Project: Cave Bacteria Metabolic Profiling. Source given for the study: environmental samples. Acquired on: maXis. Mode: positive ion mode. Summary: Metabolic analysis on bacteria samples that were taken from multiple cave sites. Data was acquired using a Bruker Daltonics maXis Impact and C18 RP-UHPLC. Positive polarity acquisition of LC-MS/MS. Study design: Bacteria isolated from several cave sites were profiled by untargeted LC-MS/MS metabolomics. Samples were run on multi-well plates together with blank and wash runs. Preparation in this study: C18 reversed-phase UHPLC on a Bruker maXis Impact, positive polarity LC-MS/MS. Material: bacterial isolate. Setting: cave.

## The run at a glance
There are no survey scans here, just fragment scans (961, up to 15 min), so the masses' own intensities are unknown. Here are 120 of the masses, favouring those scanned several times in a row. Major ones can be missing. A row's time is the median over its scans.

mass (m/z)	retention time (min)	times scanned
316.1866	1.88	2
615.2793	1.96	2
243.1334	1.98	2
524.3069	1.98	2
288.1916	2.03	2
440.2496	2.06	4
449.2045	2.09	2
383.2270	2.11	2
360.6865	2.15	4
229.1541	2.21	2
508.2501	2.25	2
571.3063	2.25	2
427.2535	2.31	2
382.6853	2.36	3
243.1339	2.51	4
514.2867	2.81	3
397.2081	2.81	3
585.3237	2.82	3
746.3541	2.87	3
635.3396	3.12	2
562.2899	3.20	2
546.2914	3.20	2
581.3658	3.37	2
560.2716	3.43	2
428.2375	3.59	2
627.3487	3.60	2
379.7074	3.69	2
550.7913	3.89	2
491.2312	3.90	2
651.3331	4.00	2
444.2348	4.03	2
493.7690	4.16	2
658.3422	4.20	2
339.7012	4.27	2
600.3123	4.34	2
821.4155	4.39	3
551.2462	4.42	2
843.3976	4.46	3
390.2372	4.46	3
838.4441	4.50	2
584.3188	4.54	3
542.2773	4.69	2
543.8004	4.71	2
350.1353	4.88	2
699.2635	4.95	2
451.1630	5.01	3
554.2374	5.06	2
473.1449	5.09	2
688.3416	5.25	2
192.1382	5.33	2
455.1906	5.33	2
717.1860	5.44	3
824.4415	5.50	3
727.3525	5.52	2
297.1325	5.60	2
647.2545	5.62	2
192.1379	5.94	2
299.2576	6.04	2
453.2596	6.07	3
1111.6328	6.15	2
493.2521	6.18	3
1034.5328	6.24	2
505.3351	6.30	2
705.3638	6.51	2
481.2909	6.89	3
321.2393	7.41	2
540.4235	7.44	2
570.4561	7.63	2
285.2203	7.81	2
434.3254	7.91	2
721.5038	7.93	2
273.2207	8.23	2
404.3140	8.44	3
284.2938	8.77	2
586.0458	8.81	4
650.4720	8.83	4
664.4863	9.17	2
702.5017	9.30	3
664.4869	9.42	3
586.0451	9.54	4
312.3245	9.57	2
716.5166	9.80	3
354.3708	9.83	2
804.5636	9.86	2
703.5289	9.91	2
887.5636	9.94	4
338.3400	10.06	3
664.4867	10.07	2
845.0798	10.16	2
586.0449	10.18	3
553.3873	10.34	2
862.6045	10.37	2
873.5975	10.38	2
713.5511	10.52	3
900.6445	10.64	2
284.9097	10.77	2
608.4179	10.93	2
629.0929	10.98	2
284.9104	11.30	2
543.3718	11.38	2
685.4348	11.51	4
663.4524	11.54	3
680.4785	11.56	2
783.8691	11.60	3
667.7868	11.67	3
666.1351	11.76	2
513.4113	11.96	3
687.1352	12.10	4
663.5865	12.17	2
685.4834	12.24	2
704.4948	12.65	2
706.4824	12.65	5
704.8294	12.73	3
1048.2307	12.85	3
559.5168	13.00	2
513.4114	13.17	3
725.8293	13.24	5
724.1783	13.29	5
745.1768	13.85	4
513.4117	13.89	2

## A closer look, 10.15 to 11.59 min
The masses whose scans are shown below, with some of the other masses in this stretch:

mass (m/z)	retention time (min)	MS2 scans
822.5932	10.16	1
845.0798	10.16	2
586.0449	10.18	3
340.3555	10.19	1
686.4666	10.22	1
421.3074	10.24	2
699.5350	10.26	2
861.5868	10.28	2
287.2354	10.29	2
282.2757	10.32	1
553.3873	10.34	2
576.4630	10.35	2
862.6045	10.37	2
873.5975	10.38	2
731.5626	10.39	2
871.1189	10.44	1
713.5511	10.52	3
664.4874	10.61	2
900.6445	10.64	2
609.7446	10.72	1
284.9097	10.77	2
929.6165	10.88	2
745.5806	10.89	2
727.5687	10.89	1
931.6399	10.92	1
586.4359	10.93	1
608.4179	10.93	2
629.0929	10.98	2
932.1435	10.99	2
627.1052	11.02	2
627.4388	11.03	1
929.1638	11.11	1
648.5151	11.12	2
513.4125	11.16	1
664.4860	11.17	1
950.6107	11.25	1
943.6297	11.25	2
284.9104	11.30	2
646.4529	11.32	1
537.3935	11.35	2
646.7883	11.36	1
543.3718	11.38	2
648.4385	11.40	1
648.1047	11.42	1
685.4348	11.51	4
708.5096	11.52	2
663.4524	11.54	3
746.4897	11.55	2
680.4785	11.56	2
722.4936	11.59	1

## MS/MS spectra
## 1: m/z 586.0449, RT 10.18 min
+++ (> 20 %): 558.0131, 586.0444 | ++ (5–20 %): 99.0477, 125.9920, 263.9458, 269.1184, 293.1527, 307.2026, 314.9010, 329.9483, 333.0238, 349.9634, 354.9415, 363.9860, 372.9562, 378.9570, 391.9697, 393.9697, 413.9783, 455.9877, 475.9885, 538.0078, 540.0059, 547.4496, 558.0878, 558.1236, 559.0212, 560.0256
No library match. Tentative formulas, best first: C15H23N3NaO16P2+, score 0.24. Mass differences fit C2H4 to 558.0131.

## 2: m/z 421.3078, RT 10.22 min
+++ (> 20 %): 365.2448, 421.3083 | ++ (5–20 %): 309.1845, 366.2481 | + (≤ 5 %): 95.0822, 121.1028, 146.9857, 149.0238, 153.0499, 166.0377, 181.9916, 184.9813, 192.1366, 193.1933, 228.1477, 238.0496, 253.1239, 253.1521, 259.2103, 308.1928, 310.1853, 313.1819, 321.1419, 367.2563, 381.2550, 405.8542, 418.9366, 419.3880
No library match. Tentative formulas, best first: C24H41N2O4+, score 0.11. Mass differences fit C4H8 to 365.2448. By mass alone: 121.1028 C9H13+.

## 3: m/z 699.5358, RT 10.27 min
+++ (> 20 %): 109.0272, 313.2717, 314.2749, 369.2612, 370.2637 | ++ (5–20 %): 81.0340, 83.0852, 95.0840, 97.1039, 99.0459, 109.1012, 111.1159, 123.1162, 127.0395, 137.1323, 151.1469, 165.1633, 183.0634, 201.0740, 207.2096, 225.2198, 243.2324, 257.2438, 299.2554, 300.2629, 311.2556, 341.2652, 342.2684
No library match. Tentative formulas, best first: C40H76O7P+, score 0.14. By mass alone: 111.1159 C8H15+, 99.0459 C5H7O2+, 83.0852 C6H11+.

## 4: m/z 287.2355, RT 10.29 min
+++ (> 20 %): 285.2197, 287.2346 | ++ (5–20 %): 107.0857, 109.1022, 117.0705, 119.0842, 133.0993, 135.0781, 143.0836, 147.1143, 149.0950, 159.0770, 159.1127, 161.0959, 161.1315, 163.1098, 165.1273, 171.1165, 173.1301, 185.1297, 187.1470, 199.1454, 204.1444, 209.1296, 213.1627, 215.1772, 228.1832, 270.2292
Tentative composition C20H31O+.

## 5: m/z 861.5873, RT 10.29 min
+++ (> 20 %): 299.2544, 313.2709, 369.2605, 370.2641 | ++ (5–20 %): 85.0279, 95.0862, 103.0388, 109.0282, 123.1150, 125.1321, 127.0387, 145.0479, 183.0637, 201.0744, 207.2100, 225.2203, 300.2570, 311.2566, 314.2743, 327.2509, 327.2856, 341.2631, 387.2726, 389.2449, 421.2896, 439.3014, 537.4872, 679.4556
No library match. No confident formula. Mass differences fit C12H20O10 to 537.4872. By mass alone: 125.1321 C9H17+, 95.0862 C7H11+.

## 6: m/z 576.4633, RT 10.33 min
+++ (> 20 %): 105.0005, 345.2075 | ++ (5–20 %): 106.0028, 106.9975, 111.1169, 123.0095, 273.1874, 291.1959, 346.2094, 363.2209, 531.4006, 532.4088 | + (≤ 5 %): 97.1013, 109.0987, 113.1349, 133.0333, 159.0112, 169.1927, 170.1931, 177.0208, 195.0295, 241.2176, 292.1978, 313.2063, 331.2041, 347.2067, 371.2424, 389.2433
Likely formula C32H62O5S ([M+NH4]+, ion C32H66NO5S+). Estimated probability 0.95. Likely class: Carboxylic acids and derivatives.
Assigned peaks:
  m/z 532.4088 C29H58NO5S+ (loss of C3H8)
  m/z 363.2209 C18H35O5S+
  m/z 241.2176 C15H29O2+
  m/z 111.1169 C8H15+
  m/z 106.9975 C2H3O5+
  m/z 105.0005 C3H5O2S+

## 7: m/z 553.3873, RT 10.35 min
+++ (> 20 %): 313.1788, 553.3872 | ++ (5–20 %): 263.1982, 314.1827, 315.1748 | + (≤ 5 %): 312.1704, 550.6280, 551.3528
Tentative composition C30H58NaO5S+. Estimated probability 0.71.
Assigned peaks:
  m/z 553.3872 precursor
  m/z 313.1788 C15H30NaO3S+
Chance of each structure for C30H58O5S [M+Na]+:
  Didodecyl 3,3'-sulphinylbispropionate, CCCCCCCCCCCCOC(=O)CC[S+]([O-])CCC(=O)OCCCCCCCCCCCC: 0.37
  not listed: 0.63

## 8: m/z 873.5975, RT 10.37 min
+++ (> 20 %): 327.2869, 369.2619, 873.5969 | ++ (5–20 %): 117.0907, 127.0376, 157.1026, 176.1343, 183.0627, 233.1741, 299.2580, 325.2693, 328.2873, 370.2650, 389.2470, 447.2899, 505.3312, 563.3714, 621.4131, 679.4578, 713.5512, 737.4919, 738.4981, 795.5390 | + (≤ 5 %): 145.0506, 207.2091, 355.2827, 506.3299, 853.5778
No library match. No confident formula.

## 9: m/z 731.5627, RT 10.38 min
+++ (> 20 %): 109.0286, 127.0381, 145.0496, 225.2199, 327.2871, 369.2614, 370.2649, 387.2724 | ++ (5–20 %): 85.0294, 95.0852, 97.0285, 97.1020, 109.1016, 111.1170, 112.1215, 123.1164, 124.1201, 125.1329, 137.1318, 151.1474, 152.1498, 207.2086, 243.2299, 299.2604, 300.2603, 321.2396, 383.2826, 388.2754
Tentative composition C41H79O10+. Estimated probability 0.79.
Assigned peaks:
  m/z 383.2826 C22H39O5+
  m/z 327.2871 C20H39O3+
  m/z 321.2396 C20H33O3+
  m/z 299.2604 C18H35O3+
  m/z 243.2299 C15H31O2+
  m/z 225.2199 C15H29O+
  m/z 207.2086 C15H27+
  m/z 151.1474 C11H19+
  m/z 145.0496 C6H9O4+
  m/z 137.1318 C10H17+
  m/z 127.0381 C6H7O3+
  m/z 125.1329 C9H17+
  m/z 123.1164 C9H15+
  m/z 111.1170 C8H15+
  m/z 109.1016 C8H13+
  m/z 109.0286 C6H5O2+
  m/z 97.1020 C7H13+
  m/z 97.0285 C5H5O2+
  m/z 95.0852 C7H11+
  m/z 85.0294 C4H5O2+

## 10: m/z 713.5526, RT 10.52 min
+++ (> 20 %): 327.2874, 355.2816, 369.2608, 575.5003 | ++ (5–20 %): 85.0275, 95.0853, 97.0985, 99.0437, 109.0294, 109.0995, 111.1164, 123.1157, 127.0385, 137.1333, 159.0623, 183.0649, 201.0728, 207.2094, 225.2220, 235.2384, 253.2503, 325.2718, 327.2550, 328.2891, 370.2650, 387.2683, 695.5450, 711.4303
Tentative composition C41H77O9+. Another ion of the same compound would help confirm this. Estimated probability 0.60.
Assigned peaks:
  m/z 695.5450 C41H75O8+ (loss of H2O)
  m/z 575.5003 C37H67O4+
  m/z 387.2683 C28H35O+
  m/z 355.2816 C21H39O4+
  m/z 327.2874 C20H39O3+
  m/z 327.2550 C19H35O4+
  m/z 325.2718 C20H37O3+
  m/z 253.2503 C17H33O+
  m/z 225.2220 C15H29O+
  m/z 207.2094 C15H27+
  m/z 183.0649 C9H11O4+
  m/z 137.1333 C10H17+
  m/z 127.0385 C6H7O3+
  m/z 123.1157 C9H15+
  m/z 111.1164 C8H15+
  m/z 109.0995 C8H13+
  m/z 109.0294 C6H5O2+
  m/z 99.0437 C5H7O2+
  m/z 95.0853 C7H11+
  m/z 85.0275 C4H5O2+

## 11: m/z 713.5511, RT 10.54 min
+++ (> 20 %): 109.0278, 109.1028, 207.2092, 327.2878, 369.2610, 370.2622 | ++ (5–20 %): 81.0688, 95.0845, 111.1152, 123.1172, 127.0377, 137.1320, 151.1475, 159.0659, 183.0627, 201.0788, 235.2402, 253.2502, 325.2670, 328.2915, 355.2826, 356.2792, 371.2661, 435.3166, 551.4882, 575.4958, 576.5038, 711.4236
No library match. No confident formula. By mass alone: 111.1152 C8H15+, 109.1028 C8H13+.

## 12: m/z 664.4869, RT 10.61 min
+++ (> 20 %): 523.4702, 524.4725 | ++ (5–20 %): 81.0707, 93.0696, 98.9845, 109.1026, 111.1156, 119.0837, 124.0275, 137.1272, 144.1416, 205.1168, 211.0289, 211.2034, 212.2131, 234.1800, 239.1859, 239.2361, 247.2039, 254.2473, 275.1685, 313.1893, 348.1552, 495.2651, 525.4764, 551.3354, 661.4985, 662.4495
Likely formula C35H70NO8P ([M+H]+, ion C35H71NO8P+). Estimated probability 0.86. Likely class: Glycerophospholipids.
Assigned peaks:
  m/z 523.4702 C33H63O4+
  m/z 254.2473 C16H32NO+
  m/z 247.2039 C17H27O+
  m/z 239.2361 C16H31O+
  m/z 211.2034 C14H27O+
  m/z 119.0837 C9H11+
  m/z 111.1156 C8H15+
  m/z 109.1026 C8H13+
  m/z 98.9845 H4O4P+
  m/z 93.0696 C7H9+
  m/z 81.0707 C6H9+

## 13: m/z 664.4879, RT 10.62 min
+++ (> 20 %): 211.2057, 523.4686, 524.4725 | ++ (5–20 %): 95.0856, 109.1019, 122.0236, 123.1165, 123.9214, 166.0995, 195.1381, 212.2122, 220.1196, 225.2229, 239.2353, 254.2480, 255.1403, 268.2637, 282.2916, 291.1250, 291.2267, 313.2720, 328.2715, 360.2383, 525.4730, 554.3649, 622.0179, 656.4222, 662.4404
Level 3: PE 30:0 | C35H70NO8P | [M+H]+. Only the total of carbons and double bonds is known.
Assigned peaks:
  m/z 523.4686 C33H63O4+
  m/z 313.2720 C19H37O3+
  m/z 291.1250 C16H19O5+
  m/z 268.2637 C17H34NO+
  m/z 255.1403 C17H19O2+
  m/z 254.2480 C16H32NO+
  m/z 239.2353 C16H31O+
  m/z 225.2229 C15H29O+
  m/z 220.1196 C9H18NO5+
  m/z 211.2057 C14H27O+
  m/z 195.1381 C12H19O2+
  m/z 123.1165 C9H15+
  m/z 122.0236 C6H4NO2+
  m/z 109.1019 C8H13+
  m/z 95.0856 C7H11+

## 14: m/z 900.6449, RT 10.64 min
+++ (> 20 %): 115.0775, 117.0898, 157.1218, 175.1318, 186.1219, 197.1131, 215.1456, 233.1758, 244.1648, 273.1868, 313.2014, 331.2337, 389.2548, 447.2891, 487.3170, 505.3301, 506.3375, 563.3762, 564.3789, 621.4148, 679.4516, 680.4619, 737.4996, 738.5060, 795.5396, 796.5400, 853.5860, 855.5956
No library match. No confident formula.

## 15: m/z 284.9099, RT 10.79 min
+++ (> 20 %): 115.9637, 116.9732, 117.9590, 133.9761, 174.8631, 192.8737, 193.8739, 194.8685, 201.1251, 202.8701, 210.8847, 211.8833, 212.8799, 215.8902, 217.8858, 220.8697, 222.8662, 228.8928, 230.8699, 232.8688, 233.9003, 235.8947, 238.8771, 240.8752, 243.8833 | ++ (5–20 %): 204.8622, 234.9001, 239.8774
Likely inorganic or metal-containing ion. Estimated probability 0.80.

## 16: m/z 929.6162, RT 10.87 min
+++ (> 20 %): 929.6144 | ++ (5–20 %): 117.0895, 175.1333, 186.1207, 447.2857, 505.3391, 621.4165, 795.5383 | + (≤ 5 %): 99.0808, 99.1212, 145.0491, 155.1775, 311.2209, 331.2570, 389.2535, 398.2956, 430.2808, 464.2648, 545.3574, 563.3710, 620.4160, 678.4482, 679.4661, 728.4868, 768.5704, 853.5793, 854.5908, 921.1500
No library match. No confident formula. Mass differences fit C2H5NO2 to 854.5908.

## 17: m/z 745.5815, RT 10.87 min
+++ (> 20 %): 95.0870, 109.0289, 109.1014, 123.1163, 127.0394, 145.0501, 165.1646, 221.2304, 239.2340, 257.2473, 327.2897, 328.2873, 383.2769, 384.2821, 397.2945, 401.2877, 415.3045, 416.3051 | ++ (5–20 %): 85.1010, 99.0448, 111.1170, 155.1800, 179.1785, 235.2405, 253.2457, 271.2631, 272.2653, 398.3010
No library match. No confident formula. By mass alone: 165.1646 C12H21+, 155.1800 C11H23+, 111.1170 C8H15+, 95.0870 C7H11+, 85.1010 C6H13+.

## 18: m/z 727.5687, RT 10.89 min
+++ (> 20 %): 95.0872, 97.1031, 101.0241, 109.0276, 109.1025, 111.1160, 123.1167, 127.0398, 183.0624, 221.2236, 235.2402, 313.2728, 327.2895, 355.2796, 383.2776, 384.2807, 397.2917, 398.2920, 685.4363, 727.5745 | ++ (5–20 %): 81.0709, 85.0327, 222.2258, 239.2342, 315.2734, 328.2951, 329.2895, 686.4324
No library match. No confident formula. By mass alone: 111.1160 C8H15+, 109.1025 C8H13+, 95.0872 C7H11+, 81.0709 C6H9+.

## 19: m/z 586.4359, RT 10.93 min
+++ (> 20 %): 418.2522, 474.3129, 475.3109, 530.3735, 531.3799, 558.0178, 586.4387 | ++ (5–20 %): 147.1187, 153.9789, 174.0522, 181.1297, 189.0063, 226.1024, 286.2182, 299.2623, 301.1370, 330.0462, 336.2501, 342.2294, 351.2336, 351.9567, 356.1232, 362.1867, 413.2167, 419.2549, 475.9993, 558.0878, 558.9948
Tentative composition C38H56N3O2+. Estimated probability 0.58.
Assigned peaks:
  m/z 586.4387 precursor
  m/z 530.3735 C34H48N3O2+ (loss of C4H8)
  m/z 474.3129 C30H40N3O2+
  m/z 418.2522 C26H32N3O2+
  m/z 362.1867 C22H24N3O2+
  m/z 351.2336 C24H31O2+
  m/z 301.1370 C20H17N2O+
  m/z 286.2182 C19H28NO+
  m/z 147.1187 C11H15+

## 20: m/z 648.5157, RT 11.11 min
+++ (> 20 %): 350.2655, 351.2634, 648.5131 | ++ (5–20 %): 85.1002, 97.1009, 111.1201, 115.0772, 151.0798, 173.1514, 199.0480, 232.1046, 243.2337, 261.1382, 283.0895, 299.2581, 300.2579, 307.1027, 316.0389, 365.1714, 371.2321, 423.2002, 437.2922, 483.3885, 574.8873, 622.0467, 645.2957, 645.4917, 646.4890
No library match. No confident formula. By mass alone: 115.0772 C6H11O2+, 97.1009 C7H13+, 85.1002 C6H13+.

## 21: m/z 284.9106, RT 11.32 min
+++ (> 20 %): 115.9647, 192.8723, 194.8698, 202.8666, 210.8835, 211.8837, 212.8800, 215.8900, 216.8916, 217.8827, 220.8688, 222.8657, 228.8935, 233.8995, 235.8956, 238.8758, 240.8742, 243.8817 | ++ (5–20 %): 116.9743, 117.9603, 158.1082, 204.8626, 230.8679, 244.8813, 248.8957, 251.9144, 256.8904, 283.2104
Likely inorganic or metal-containing ion. Estimated probability 0.80.

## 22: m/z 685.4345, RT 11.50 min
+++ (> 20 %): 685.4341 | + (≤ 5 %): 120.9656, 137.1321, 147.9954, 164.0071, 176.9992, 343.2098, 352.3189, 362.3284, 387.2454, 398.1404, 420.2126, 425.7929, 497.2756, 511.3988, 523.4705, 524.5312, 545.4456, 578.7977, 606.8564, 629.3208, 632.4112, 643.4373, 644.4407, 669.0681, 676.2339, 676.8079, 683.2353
Ion formula C42H63NaO4P+; adduct and structure open. Another ion of the same compound would help confirm this.

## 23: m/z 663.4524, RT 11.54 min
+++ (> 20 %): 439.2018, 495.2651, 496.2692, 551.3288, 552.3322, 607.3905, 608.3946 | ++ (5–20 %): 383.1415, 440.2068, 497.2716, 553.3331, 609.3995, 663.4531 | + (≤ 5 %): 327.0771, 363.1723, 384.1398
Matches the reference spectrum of Tris(2,4-di-tert-butylphenyl)phosphate. Formula C42H63O4P, ion [M+H]+, structure CC(C)(C)c1ccc(OP(=O)(Oc2ccc(C(C)(C)C)cc2C(C)(C)C)Oc2ccc(C(C)(C)C)cc2C(C)(C)C)c(C(C)(C)C)c1. No standard was run, so an isomer is possible. Compound class: Organic phosphoric acids and derivatives.
Assigned peaks:
  m/z 607.3905 C38H56O4P+ (loss of C4H8)
  m/z 551.3288 C34H48O4P+
  m/z 495.2651 C30H40O4P+
  m/z 439.2018 C26H32O4P+
  m/z 383.1415 C22H24O4P+

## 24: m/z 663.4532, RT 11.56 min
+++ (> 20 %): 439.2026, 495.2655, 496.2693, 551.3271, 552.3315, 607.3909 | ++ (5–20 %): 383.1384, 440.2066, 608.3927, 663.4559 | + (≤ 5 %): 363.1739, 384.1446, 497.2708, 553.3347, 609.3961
Neutral formula C42H63O4P ([M+H]+); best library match Tris(2,4-di-tert-butylphenyl)phosphate, SMILES CC(C)(C)c1ccc(OP(=O)(Oc2ccc(C(C)(C)C)cc2C(C)(C)C)Oc2ccc(C(C)(C)C)cc2C(C)(C)C)c(C(C)(C)C)c1. Class: Organic acids and derivatives > Organic phosphoric acids and derivatives.
Assigned peaks:
  m/z 607.3909 C38H56O4P+ (loss of C4H8)
  m/z 551.3271 C34H48O4P+
  m/z 495.2655 C30H40O4P+
  m/z 439.2026 C26H32O4P+
  m/z 383.1384 C22H24O4P+

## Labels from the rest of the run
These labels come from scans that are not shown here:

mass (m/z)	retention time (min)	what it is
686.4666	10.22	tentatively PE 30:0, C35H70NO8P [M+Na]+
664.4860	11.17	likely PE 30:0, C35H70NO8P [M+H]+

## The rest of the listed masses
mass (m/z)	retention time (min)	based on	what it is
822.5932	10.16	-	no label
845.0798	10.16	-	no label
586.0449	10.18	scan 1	no label
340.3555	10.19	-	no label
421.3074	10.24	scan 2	no label
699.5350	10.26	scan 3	no label
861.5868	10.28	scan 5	no label
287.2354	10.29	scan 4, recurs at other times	tentatively C20H31O+ (perhaps background, or a peak's tail)
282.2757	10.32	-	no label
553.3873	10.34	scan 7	tentatively C30H58NaO5S+
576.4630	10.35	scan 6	probably C32H62O5S [M+NH4]+
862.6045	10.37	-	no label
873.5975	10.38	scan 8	no label
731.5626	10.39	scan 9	tentatively C41H79O10+
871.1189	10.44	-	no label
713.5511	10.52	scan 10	tentatively C41H77O9+
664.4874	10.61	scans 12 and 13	PE 30:0, C35H70NO8P [M+H]+
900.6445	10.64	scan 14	no label
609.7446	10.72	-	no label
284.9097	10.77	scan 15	probably an inorganic or metal-containing ion
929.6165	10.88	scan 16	no label
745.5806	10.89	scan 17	no label
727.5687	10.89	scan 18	no label
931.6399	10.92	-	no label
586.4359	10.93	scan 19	tentatively C38H56N3O2+
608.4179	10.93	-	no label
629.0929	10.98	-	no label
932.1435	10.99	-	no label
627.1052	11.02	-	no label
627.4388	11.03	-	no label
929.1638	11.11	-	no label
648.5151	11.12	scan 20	no label
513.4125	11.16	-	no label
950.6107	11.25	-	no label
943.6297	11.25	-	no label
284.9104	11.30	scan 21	probably an inorganic or metal-containing ion
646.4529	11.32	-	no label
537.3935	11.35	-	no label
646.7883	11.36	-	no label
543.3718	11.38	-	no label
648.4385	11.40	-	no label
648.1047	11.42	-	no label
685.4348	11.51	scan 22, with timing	probably [M+Na]+ of the molecule that gives 663.4524 (putatively Tris(2,4-di-tert-butylphenyl)phosphate), usually a lab contaminant
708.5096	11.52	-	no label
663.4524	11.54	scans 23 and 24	putatively Tris(2,4-di-tert-butylphenyl)phosphate, C42H63O4P [M+H]+, usually a lab contaminant
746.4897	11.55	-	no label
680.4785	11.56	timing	probably [M+NH4]+ of the molecule that gives 663.4524 (putatively Tris(2,4-di-tert-butylphenyl)phosphate), usually a lab contaminant
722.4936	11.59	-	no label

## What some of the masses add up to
- At 11.54 min, 3 masses probably come from one molecule, putatively Tris(2,4-di-tert-butylphenyl)phosphate (C42H63O4P), usually a lab contaminant: 663.4524 [M+H]+, 685.4348 [M+Na]+ and 680.4785 [M+NH4]+.